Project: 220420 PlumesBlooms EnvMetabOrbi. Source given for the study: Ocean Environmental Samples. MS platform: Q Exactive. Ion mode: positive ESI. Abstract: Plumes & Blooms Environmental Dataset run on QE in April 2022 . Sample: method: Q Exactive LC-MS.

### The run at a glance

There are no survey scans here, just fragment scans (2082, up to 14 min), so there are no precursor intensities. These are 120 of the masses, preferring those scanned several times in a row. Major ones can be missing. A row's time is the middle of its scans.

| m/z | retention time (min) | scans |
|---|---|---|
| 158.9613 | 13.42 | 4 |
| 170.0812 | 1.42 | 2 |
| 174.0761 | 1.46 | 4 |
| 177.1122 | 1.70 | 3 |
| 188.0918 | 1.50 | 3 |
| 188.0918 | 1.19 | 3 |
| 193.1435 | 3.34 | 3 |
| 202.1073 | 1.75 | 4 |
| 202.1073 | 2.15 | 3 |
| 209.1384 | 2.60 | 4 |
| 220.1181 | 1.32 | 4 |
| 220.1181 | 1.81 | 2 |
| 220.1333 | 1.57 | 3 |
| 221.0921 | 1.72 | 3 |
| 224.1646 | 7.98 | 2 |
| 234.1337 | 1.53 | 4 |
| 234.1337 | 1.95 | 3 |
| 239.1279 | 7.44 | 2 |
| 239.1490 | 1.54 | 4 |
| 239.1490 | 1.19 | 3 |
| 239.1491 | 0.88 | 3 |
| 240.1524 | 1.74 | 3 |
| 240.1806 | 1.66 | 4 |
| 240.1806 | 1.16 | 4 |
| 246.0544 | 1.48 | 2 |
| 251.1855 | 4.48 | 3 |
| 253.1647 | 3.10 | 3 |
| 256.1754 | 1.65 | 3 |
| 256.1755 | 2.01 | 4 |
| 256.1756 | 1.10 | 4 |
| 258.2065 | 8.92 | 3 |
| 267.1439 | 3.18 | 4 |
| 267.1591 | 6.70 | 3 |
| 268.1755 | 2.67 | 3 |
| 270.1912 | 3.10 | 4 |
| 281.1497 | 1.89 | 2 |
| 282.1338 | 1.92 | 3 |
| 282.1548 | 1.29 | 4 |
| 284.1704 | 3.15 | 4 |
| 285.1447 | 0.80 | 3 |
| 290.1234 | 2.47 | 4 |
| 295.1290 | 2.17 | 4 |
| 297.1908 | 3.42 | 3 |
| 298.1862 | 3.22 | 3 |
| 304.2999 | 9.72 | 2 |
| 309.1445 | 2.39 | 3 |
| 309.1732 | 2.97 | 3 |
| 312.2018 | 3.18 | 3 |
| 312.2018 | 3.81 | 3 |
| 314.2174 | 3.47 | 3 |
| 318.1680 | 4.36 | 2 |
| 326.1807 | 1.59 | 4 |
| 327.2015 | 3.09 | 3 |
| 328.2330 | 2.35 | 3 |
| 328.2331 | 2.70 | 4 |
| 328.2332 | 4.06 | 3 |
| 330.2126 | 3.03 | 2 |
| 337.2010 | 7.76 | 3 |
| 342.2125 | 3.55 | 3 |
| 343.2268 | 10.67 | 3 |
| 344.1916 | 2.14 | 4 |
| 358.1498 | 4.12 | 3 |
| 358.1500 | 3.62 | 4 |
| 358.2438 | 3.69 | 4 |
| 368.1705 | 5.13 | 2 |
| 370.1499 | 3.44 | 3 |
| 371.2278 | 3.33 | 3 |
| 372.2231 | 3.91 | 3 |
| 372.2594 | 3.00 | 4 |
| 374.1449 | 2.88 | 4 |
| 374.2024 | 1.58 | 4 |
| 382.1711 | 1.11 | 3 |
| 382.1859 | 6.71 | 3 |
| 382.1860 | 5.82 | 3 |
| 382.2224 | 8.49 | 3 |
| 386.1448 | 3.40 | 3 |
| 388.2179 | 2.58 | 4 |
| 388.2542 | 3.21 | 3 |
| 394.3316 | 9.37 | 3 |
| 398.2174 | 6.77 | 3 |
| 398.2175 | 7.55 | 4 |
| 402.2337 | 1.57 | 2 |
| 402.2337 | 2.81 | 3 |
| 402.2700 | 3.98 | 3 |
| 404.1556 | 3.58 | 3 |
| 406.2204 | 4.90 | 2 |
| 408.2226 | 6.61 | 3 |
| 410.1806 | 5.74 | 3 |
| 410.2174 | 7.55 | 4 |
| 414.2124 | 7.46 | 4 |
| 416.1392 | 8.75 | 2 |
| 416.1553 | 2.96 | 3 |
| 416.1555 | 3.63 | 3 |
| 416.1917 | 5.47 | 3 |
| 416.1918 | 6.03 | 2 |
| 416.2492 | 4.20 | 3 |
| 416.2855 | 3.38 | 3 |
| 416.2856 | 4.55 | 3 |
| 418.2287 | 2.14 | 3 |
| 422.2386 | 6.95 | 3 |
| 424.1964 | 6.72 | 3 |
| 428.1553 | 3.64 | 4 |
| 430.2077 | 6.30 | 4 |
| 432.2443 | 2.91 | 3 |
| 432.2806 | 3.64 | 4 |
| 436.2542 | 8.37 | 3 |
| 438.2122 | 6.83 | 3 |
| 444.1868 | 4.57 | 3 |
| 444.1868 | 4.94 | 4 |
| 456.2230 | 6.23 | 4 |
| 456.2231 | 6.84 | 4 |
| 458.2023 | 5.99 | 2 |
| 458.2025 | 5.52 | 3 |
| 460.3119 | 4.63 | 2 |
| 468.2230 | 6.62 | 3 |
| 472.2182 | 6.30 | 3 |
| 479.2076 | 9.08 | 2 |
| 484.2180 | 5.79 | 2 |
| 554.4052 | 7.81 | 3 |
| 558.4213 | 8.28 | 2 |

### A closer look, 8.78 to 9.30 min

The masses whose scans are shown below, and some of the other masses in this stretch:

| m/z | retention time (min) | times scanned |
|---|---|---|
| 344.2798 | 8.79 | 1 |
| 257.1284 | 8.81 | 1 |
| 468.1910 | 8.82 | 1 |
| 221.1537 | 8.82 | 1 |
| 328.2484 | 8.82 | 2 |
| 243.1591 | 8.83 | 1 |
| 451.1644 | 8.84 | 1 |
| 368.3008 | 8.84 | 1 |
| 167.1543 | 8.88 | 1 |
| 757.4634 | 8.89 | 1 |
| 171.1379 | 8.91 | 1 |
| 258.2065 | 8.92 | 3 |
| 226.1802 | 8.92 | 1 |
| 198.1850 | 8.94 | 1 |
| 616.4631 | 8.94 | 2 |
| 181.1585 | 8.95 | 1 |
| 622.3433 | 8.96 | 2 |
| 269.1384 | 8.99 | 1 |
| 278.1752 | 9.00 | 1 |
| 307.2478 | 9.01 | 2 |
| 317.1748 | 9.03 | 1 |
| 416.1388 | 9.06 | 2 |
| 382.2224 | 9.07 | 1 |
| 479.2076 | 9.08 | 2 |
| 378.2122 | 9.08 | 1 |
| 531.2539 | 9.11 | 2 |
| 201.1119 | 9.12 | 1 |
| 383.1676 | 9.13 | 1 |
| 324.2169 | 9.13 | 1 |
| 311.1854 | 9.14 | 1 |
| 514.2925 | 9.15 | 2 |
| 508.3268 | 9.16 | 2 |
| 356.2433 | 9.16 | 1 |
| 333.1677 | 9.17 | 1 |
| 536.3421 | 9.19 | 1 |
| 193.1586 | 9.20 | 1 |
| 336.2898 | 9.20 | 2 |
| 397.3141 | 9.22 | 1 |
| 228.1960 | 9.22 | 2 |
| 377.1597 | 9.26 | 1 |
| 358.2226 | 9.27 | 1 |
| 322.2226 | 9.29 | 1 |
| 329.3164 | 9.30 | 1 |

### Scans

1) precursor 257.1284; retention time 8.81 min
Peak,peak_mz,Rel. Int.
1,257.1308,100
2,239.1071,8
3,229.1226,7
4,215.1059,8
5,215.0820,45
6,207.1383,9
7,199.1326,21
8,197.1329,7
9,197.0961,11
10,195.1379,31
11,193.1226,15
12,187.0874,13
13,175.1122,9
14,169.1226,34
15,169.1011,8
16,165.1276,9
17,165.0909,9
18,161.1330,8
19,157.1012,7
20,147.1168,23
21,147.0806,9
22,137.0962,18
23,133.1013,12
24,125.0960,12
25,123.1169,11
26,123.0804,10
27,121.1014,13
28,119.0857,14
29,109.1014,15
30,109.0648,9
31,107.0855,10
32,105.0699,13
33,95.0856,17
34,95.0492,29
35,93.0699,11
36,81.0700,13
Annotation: Precursor loses C3H6 to 215.0820. By mass alone: 169.1011 C13H13+, 165.1276 C11H17O+, 161.1330 C12H17+, 157.1012 C12H13+, 147.1168 C11H15+, 137.0962 C9H13O+, 133.1013 C10H13+, 125.0960 C8H13O+, 123.1169 C9H15+, 123.0804 C8H11O+, 121.1014 C9H13+, 119.0857 C9H11+, 109.1014 C8H13+, 109.0648 C7H9O+, 107.0855 C8H11+, 105.0699 C8H9+, 95.0856 C7H11+, 95.0492 C6H7O+, 93.0699 C7H9+, 81.0700 C6H9+.

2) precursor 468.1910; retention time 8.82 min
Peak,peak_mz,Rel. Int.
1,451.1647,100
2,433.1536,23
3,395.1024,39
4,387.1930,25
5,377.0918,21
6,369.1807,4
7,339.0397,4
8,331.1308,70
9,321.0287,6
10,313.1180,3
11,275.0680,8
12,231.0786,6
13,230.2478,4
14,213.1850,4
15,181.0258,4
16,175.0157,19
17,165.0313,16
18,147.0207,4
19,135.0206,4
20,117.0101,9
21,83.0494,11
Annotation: Precursor loses NH3 to 451.1647, H2O + NH3 to 433.1536. By mass alone: 83.0494 C5H7O+.

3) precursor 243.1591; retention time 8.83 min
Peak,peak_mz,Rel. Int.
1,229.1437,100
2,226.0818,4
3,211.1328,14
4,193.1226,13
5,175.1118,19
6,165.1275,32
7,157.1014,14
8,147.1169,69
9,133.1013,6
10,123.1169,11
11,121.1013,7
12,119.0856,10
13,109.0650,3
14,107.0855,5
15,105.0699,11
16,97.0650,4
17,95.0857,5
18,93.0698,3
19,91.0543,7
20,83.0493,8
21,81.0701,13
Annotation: Tentatively the lipid FA 12:2;O2 methyl ester (C13H22O4, [M+H]+).
Fragment ions: 229.1437 C12H21O4+ (CH2 lost) | 211.1328 C12H19O3+ (CH4O lost) | 193.1226 C12H17O2+ | 175.1118 C12H15O+ | 165.1275 C11H17O+ (C2H6O3 lost) | 157.1014 C12H13+ | 147.1169 C11H15+ | 133.1013 C10H13+ | 123.1169 C9H15+ (C4H8O4 lost) | 121.1013 C9H13+ (C4H10O4 lost) | 119.0856 C9H11+ | 107.0855 C8H11+ (C5H12O4 lost) | 105.0699 C8H9+ | 97.0650 C6H9O+ (C7H14O3 lost) | 95.0857 C7H11+ (C6H12O4 lost) | 91.0543 C7H7+ | 83.0493 C5H7O+ (C8H16O3 lost) | 81.0701 C6H9+ (C7H14O4 lost)

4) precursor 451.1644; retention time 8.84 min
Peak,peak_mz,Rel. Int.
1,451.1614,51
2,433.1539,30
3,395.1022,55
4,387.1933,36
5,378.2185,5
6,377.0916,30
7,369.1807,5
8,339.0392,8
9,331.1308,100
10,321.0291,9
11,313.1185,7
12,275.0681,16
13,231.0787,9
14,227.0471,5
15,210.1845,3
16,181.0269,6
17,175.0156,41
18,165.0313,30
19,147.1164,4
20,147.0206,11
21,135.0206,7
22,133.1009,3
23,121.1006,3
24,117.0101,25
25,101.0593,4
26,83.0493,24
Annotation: Precursor loses H2O to 433.1539, C4H8 to 395.1022. By mass alone: 83.0493 C5H7O+. Candidate ion formulas, none certain: C24H29NaO5P+, score 0.13.

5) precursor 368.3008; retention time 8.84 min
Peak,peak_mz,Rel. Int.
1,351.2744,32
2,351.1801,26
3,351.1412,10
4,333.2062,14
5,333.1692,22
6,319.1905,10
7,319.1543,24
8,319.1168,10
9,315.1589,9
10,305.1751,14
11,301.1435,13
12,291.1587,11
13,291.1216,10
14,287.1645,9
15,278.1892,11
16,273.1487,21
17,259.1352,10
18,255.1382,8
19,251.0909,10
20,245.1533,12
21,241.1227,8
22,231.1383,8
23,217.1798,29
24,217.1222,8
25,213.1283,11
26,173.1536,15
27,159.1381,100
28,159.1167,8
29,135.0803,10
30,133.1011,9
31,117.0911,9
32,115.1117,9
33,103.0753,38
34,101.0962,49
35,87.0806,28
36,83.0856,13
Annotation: Tentative composition C18H42NO6+.
Fragment ions: 351.2744 C18H39O6+ (NH3 lost) | 173.1536 C10H21O2+ | 159.1381 C9H19O2+ | 159.1167 C12H15+ | 135.0803 C9H11O+ | 133.1011 C10H13+ | 117.0911 C6H13O2+ | 115.1117 C7H15O+ | 103.0753 C5H11O2+ | 101.0962 C6H13O+ | 87.0806 C5H11O+ | 83.0856 C6H11+

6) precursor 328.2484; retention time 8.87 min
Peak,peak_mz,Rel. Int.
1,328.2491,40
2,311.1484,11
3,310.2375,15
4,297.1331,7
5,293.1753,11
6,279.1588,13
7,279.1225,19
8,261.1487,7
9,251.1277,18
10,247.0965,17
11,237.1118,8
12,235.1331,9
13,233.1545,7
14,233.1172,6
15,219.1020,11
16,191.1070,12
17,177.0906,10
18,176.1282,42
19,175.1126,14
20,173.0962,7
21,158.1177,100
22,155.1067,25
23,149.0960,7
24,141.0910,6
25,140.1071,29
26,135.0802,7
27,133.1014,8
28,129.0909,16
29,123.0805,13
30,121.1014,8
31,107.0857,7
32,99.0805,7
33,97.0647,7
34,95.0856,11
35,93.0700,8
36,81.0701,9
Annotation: Likely CC(C)CC1NC(=O)CCCCCCCC(C)OC(=O)CC1O or a close isomer (C18H33NO4, [M+H]+).
Fragment ions: 328.2491 C18H34NO4+ precursor | 310.2375 C18H32NO3+ (H2O lost) | 233.1545 C15H21O2+ | 177.0906 C11H13O2+ | 176.1282 C8H18NO3+ (C10H16O lost) | 175.1126 C12H15O+ | 173.0962 C12H13O+ | 158.1177 C8H16NO2+ (C10H18O2 lost) | 155.1067 C9H15O2+ (C9H19NO2 lost) | 149.0960 C10H13O+ | 141.0910 C8H13O2+ (C10H21NO2 lost) | 140.1071 C8H14NO+ (C10H20O3 lost) | 135.0802 C9H11O+ | 133.1014 C10H13+ | 129.0909 C7H13O2+ (C11H21NO2 lost) | 123.0805 C8H11O+ | 121.1014 C9H13+ | 107.0857 C8H11+ | 99.0805 C6H11O+ | 97.0647 C6H9O+ | 95.0856 C7H11+ | 93.0700 C7H9+ | 81.0701 C6H9+

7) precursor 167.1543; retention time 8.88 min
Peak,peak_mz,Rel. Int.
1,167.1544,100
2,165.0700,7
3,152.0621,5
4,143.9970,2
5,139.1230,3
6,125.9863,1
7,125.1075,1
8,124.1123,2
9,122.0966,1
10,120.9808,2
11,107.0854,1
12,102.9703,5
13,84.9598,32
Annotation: Tentative composition C10H19N2+. This spectrum alone may not be enough to confirm it.

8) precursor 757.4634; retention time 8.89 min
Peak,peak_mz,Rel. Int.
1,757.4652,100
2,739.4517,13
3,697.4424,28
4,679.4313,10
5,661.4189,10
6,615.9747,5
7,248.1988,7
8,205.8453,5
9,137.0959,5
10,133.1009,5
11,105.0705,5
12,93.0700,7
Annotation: Ion C42H65N2O10+, likely [M+H]+ of C42H64N2O10; structure open.
Fragment ions: 757.4652 C42H65N2O10+ precursor | 739.4517 C42H63N2O9+ (H2O lost) | 697.4424 C40H61N2O8+ (C2H4O2 lost) | 679.4313 C40H59N2O7+ (C2H6O3 lost) | 661.4189 C37H59NO9+• | 137.0959 C9H13O+ | 133.1009 C10H13+ | 105.0705 C8H9+ | 93.0700 C7H9+
Possible structures for C42H64N2O10 [M+H]+ (probability): 5% CNCCNCC1(O)C2OC(=O)C=C2C2C(CC3(O)C2(C)CCC2C3(O)CC3CC(C(C)C4CCCC4)CCC4C(O)CCC2(C=O)C34OC(C)=O)C1O (in silico) | 3% CNCCNCC1(O)C2OC(=O)C=C2C2C(CC3(OC(C)=O)C2(C)CCC2C3(O)CC3CC(C(C)C4CCCC4)CCC4C(O)CCC2(C=O)C34O)C1O (in silico) | 3% CNCCNCC1(O)C2OC(=O)C=C2C2C(CC3(O)C2(C)CCC2C3(O)CC3CC(C(C)C4CCCC4)CCC4C(OC(C)=O)CCC2(C=O)C34O)C1O (in silico) | 89% none of these

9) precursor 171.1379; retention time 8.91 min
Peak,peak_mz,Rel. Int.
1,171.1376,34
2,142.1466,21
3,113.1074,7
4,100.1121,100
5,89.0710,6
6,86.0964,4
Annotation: Ion C10H19O2+, likely [M+H]+ of C10H18O2; structure open. Much of the strong signal is not assigned to this ion.

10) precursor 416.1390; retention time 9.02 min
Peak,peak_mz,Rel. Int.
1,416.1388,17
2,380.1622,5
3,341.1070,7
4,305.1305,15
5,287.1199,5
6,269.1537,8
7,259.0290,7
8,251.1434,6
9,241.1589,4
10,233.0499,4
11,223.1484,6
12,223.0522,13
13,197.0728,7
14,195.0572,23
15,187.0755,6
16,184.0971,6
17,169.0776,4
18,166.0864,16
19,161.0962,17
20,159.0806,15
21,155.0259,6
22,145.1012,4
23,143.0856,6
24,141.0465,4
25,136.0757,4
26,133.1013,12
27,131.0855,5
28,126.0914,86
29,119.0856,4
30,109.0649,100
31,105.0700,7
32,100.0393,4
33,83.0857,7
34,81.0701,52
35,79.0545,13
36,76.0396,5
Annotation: Tentative composition C20H28Cl2NO4+.
Fragment ions: 416.1388 C20H28Cl2NO4+ precursor | 380.1622 C20H27ClNO4+ (HCl lost) | 341.1070 C18H23Cl2O2+ (C2H5NO2 lost) | 305.1305 C18H22ClO2+ (C2H6ClNO2 lost) | 287.1199 C18H20ClO+ | 269.1537 C18H21O2+ | 259.0290 C12H13Cl2O2+ (C8H15NO2 lost) | 251.1434 C18H19O+ | 241.1589 C17H21O+ (C3H7Cl2NO3 lost) | 223.1484 C17H19+ | 223.0522 C12H12ClO2+ (C8H16ClNO2 lost) | 197.0728 C11H14ClO+ | 195.0572 C11H12ClO+ | 187.0755 C12H11O2+ | 184.0971 C9H14NO3+ | 169.0776 C10H14Cl+ | 166.0864 C9H12NO2+ | 161.0962 C11H13O+ | 159.0806 C11H11O+ | 155.0259 C8H8ClO+ | 145.1012 C11H13+ | 143.0856 C11H11+ | 141.0465 C8H10Cl+ | 133.1013 C10H13+ | 131.0855 C10H11+ | 126.0914 C7H12NO+ | 109.0649 C7H9O+ | 105.0700 C8H9+ | 83.0857 C6H11+ | 81.0701 C6H9+ | 79.0545 C6H7+ | 76.0396 C2H6NO2+

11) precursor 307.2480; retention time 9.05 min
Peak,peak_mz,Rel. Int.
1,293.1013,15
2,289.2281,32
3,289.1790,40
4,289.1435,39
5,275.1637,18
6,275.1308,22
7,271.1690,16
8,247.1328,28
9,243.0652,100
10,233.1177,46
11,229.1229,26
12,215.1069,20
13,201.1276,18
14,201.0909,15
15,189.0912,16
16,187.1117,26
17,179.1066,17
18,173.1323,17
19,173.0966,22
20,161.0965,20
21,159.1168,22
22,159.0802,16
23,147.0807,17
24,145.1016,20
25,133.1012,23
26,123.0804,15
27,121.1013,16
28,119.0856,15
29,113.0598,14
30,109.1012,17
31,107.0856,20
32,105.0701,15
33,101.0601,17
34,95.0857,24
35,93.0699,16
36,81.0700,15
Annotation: The ion is C16H35O5+. This scan alone may not settle the call. Much of the strong signal is not assigned to this ion.

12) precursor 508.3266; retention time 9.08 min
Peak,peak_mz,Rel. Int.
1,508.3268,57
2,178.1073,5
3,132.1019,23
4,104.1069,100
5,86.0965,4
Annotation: Likely CCC=CCC=CCC=CCC=CCC=CCC(=O)OCC(O)COC(OCC[N+](C)(C)C)C(=O)[O-] or a close isomer (C28H45NO7, [M+H]+).
Fragment ions: 508.3268 C28H46NO7+ precursor | 178.1073 C7H16NO4+ | 132.1019 C6H14NO2+ | 104.1069 C5H14NO+ | 86.0965 C5H12N+

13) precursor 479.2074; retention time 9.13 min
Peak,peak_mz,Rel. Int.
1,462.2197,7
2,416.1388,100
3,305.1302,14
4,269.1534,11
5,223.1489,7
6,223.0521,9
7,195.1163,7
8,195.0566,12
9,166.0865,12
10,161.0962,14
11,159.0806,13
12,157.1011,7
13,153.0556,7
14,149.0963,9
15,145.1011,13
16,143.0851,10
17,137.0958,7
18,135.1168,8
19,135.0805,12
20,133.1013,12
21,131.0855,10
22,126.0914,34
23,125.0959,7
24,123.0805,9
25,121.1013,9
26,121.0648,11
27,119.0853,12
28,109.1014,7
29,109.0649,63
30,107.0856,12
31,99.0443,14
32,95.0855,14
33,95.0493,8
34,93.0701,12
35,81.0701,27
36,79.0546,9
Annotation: By mass alone: 166.0865 C9H12NO2+, 157.1011 C12H13+, 149.0963 C10H13O+, 145.1011 C11H13+, 143.0851 C11H11+, 137.0958 C9H13O+, 135.1168 C10H15+, 135.0805 C9H11O+, 133.1013 C10H13+, 131.0855 C10H11+, 126.0914 C7H12NO+, 125.0959 C8H13O+, 123.0805 C8H11O+, 121.1013 C9H13+, 121.0648 C8H9O+, 119.0853 C9H11+, 109.1014 C8H13+, 109.0649 C7H9O+, 107.0856 C8H11+, 99.0443 C5H7O2+, 95.0855 C7H11+, 95.0493 C6H7O+, 93.0701 C7H9+, 81.0701 C6H9+, 79.0546 C6H7+.

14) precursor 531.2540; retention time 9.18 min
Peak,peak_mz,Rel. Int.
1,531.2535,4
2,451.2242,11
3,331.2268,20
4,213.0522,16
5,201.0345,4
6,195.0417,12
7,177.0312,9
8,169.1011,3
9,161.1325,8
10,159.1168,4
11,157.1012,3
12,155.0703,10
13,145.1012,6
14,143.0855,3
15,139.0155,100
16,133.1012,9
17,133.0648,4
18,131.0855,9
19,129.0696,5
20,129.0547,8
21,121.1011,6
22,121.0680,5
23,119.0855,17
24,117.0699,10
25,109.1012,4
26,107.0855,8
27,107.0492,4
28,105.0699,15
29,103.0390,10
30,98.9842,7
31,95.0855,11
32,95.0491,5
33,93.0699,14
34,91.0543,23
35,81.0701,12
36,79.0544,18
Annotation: By mass alone: 161.1325 C12H17+, 155.0703 C8H11O3+, 145.1012 C11H13+, 133.1012 C10H13+, 131.0855 C10H11+, 129.0547 C6H9O3+, 121.1011 C9H13+, 119.0855 C9H11+, 117.0699 C9H9+, 107.0855 C8H11+, 105.0699 C8H9+, 103.0390 C4H7O3+, 95.0855 C7H11+, 93.0699 C7H9+, 91.0543 C7H7+, 81.0701 C6H9+, 79.0544 C6H7+. Commonly read as 91.0543 (benzyl or tropylium), though other structures fit. Candidate ion formulas, none certain: C26H44O7PS+, score 0.10.

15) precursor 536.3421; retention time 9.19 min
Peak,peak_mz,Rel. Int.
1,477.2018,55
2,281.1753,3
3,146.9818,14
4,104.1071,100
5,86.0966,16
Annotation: By mass alone: 104.1071 C5H14NO+, 86.0966 C5H12N+. Commonly read as 104.1071 (choline), though other structures fit.

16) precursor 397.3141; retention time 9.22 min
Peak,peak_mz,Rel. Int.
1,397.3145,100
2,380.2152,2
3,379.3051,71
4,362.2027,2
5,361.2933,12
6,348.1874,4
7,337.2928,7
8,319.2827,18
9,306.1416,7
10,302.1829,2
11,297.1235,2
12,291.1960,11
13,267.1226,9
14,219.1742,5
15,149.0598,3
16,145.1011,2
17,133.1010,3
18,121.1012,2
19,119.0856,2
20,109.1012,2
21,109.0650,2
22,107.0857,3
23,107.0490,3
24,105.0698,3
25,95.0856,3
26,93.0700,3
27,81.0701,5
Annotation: Precursor loses 2 H2O to 361.2933. By mass alone: 81.0701 C6H9+.

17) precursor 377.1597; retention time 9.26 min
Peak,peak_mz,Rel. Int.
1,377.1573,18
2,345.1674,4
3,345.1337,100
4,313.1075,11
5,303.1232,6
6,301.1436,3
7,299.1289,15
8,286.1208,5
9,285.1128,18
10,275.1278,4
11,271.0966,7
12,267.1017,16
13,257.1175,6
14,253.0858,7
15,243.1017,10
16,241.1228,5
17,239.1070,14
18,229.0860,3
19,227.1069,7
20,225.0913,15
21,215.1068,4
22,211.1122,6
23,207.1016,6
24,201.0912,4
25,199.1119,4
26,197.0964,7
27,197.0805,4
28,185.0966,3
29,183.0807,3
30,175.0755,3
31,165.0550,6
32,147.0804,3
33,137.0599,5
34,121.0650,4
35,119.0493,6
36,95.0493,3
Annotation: The ion is C20H25O7+.
Fragment ions: 377.1573 C20H25O7+ precursor | 345.1337 C19H21O6+ (CH4O lost) | 313.1075 C18H17O5+ | 303.1232 C17H19O5+ (C3H6O2 lost) | 299.1289 C18H19O4+ (C2H6O3 lost) | 285.1128 C17H17O4+ (C3H8O3 lost) | 275.1278 C16H19O4+ (C4H6O3 lost) | 271.0966 C16H15O4+ (C4H10O3 lost) | 267.1017 C17H15O3+ | 257.1175 C16H17O3+ (C4H8O4 lost) | 243.1017 C15H15O3+ (C5H10O4 lost) | 241.1228 C16H17O2+ (C4H8O5 lost) | 239.1070 C16H15O2+ (C4H10O5 lost) | 227.1069 C15H15O2+ (C5H10O5 lost) | 225.0913 C15H13O2+ (C5H12O5 lost) | 211.1122 C15H15O+ (C5H10O6 lost) | 207.1016 C12H15O3+ (C8H10O4 lost) | 197.0964 C14H13O+ (C6H12O6 lost) | 165.0550 C9H9O3+ | 137.0599 C8H9O2+ | 119.0493 C8H7O+

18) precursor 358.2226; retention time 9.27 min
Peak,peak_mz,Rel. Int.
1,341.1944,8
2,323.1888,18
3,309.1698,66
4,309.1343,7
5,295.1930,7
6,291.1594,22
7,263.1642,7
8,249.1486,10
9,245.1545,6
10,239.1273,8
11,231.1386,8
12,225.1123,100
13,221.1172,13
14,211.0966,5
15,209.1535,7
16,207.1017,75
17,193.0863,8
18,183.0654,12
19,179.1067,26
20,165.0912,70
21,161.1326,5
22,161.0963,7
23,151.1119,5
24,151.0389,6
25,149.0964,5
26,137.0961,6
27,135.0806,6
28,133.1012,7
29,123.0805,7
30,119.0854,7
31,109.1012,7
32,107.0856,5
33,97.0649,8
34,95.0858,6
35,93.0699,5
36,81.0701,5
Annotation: Ion C18H32NO6+, likely [M+NH4]+ of C18H28O6; structure open.
Fragment ions: 309.1698 C17H25O5+ | 291.1594 C17H23O4+ | 263.1642 C16H23O3+ | 249.1486 C15H21O3+ | 245.1545 C16H21O2+ | 239.1273 C13H19O4+ (C5H13NO2 lost) | 231.1386 C15H19O2+ | 225.1123 C12H17O4+ (C6H15NO2 lost) | 211.0966 C11H15O4+ (C7H17NO2 lost) | 209.1535 C13H21O2+ (C5H11NO4 lost) | 193.0863 C11H13O3+ | 183.0654 C9H11O4+ (C9H21NO2 lost) | 179.1067 C11H15O2+ (C7H17NO4 lost) | 165.0912 C10H13O2+ (C8H19NO4 lost) | 161.1326 C12H17+ (C6H15NO6 lost) | 161.0963 C11H13O+ | 151.1119 C10H15O+ | 151.0389 C8H7O3+ | 149.0964 C10H13O+ | 137.0961 C9H13O+ | 135.0806 C9H11O+ | 133.1012 C10H13+ | 123.0805 C8H11O+ | 119.0854 C9H11+ | 109.1012 C8H13+ | 107.0856 C8H11+ | 97.0649 C6H9O+ | 95.0858 C7H11+ | 93.0699 C7H9+ | 81.0701 C6H9+

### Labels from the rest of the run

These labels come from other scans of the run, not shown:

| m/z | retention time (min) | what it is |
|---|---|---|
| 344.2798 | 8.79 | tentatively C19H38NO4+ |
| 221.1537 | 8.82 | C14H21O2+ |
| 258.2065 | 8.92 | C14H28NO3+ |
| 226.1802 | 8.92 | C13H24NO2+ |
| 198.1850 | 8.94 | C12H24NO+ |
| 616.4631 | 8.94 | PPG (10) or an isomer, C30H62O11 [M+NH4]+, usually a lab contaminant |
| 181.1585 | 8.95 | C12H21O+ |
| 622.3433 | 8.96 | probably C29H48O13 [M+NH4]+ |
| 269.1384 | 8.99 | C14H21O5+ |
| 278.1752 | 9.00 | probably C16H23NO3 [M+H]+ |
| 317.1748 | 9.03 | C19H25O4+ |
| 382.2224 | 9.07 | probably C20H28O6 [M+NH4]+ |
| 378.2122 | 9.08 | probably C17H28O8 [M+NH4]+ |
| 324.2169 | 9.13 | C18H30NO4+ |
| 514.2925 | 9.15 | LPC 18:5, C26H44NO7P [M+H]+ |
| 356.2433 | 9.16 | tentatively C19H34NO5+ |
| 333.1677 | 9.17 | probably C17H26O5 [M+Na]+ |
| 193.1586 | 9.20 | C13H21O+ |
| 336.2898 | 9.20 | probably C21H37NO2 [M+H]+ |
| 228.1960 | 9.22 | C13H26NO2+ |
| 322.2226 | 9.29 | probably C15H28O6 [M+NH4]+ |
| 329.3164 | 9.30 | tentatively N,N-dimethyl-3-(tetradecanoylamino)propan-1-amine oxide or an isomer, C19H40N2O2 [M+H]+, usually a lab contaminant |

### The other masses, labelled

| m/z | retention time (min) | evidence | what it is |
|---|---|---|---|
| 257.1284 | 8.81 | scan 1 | unknown |
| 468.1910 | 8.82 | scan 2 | unknown |
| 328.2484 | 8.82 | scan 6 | likely CC(C)CC1NC(=O)CCCCCCCC(C)OC(=O)CC1O or an isomer, C18H33NO4 [M+H]+ |
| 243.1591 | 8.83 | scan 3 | tentatively FA 12:2;O2 methyl ester, C13H22O4 [M+H]+ |
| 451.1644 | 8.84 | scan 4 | unknown |
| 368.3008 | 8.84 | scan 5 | tentatively C18H42NO6+ |
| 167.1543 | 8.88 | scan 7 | tentatively C10H19N2+ |
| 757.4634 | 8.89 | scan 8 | probably C42H64N2O10 [M+H]+ |
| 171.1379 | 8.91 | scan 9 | probably C10H18O2 [M+H]+ (the spectrum may be mixed) |
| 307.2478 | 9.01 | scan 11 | probably C16H35O5+ (the spectrum may be mixed) |
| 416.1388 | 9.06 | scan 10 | tentatively C20H28Cl2NO4+ |
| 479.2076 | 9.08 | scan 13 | unknown |
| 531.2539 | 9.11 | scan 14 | unknown |
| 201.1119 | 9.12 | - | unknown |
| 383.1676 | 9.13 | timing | probably [M+Na]+ of the molecule that gives 378.2122 (C17H28O8) |
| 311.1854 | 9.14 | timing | probably [M+H]+ of the molecule that gives 333.1677 (C17H26O5) |
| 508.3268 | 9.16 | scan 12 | likely CCC=CCC=CCC=CCC=CCC=CCC(=O)OCC(O)COC(OCC[N+](C)(C)C)C(=O)[O-] or an isomer, C28H45NO7 [M+H]+ |
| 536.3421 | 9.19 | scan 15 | unknown |
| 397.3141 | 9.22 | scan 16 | unknown |
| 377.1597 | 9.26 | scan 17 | C20H25O7+ |
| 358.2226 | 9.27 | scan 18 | probably C18H28O6 [M+NH4]+ |

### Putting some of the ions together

- At 9.08 min, 2 masses probably come from one molecule, C17H28O8: 378.2122 [M+NH4]+ and 383.1676 [M+Na]+.
- At 9.17 min, 2 masses probably come from one molecule, C17H26O5: 333.1677 [M+Na]+ and 311.1854 [M+H]+.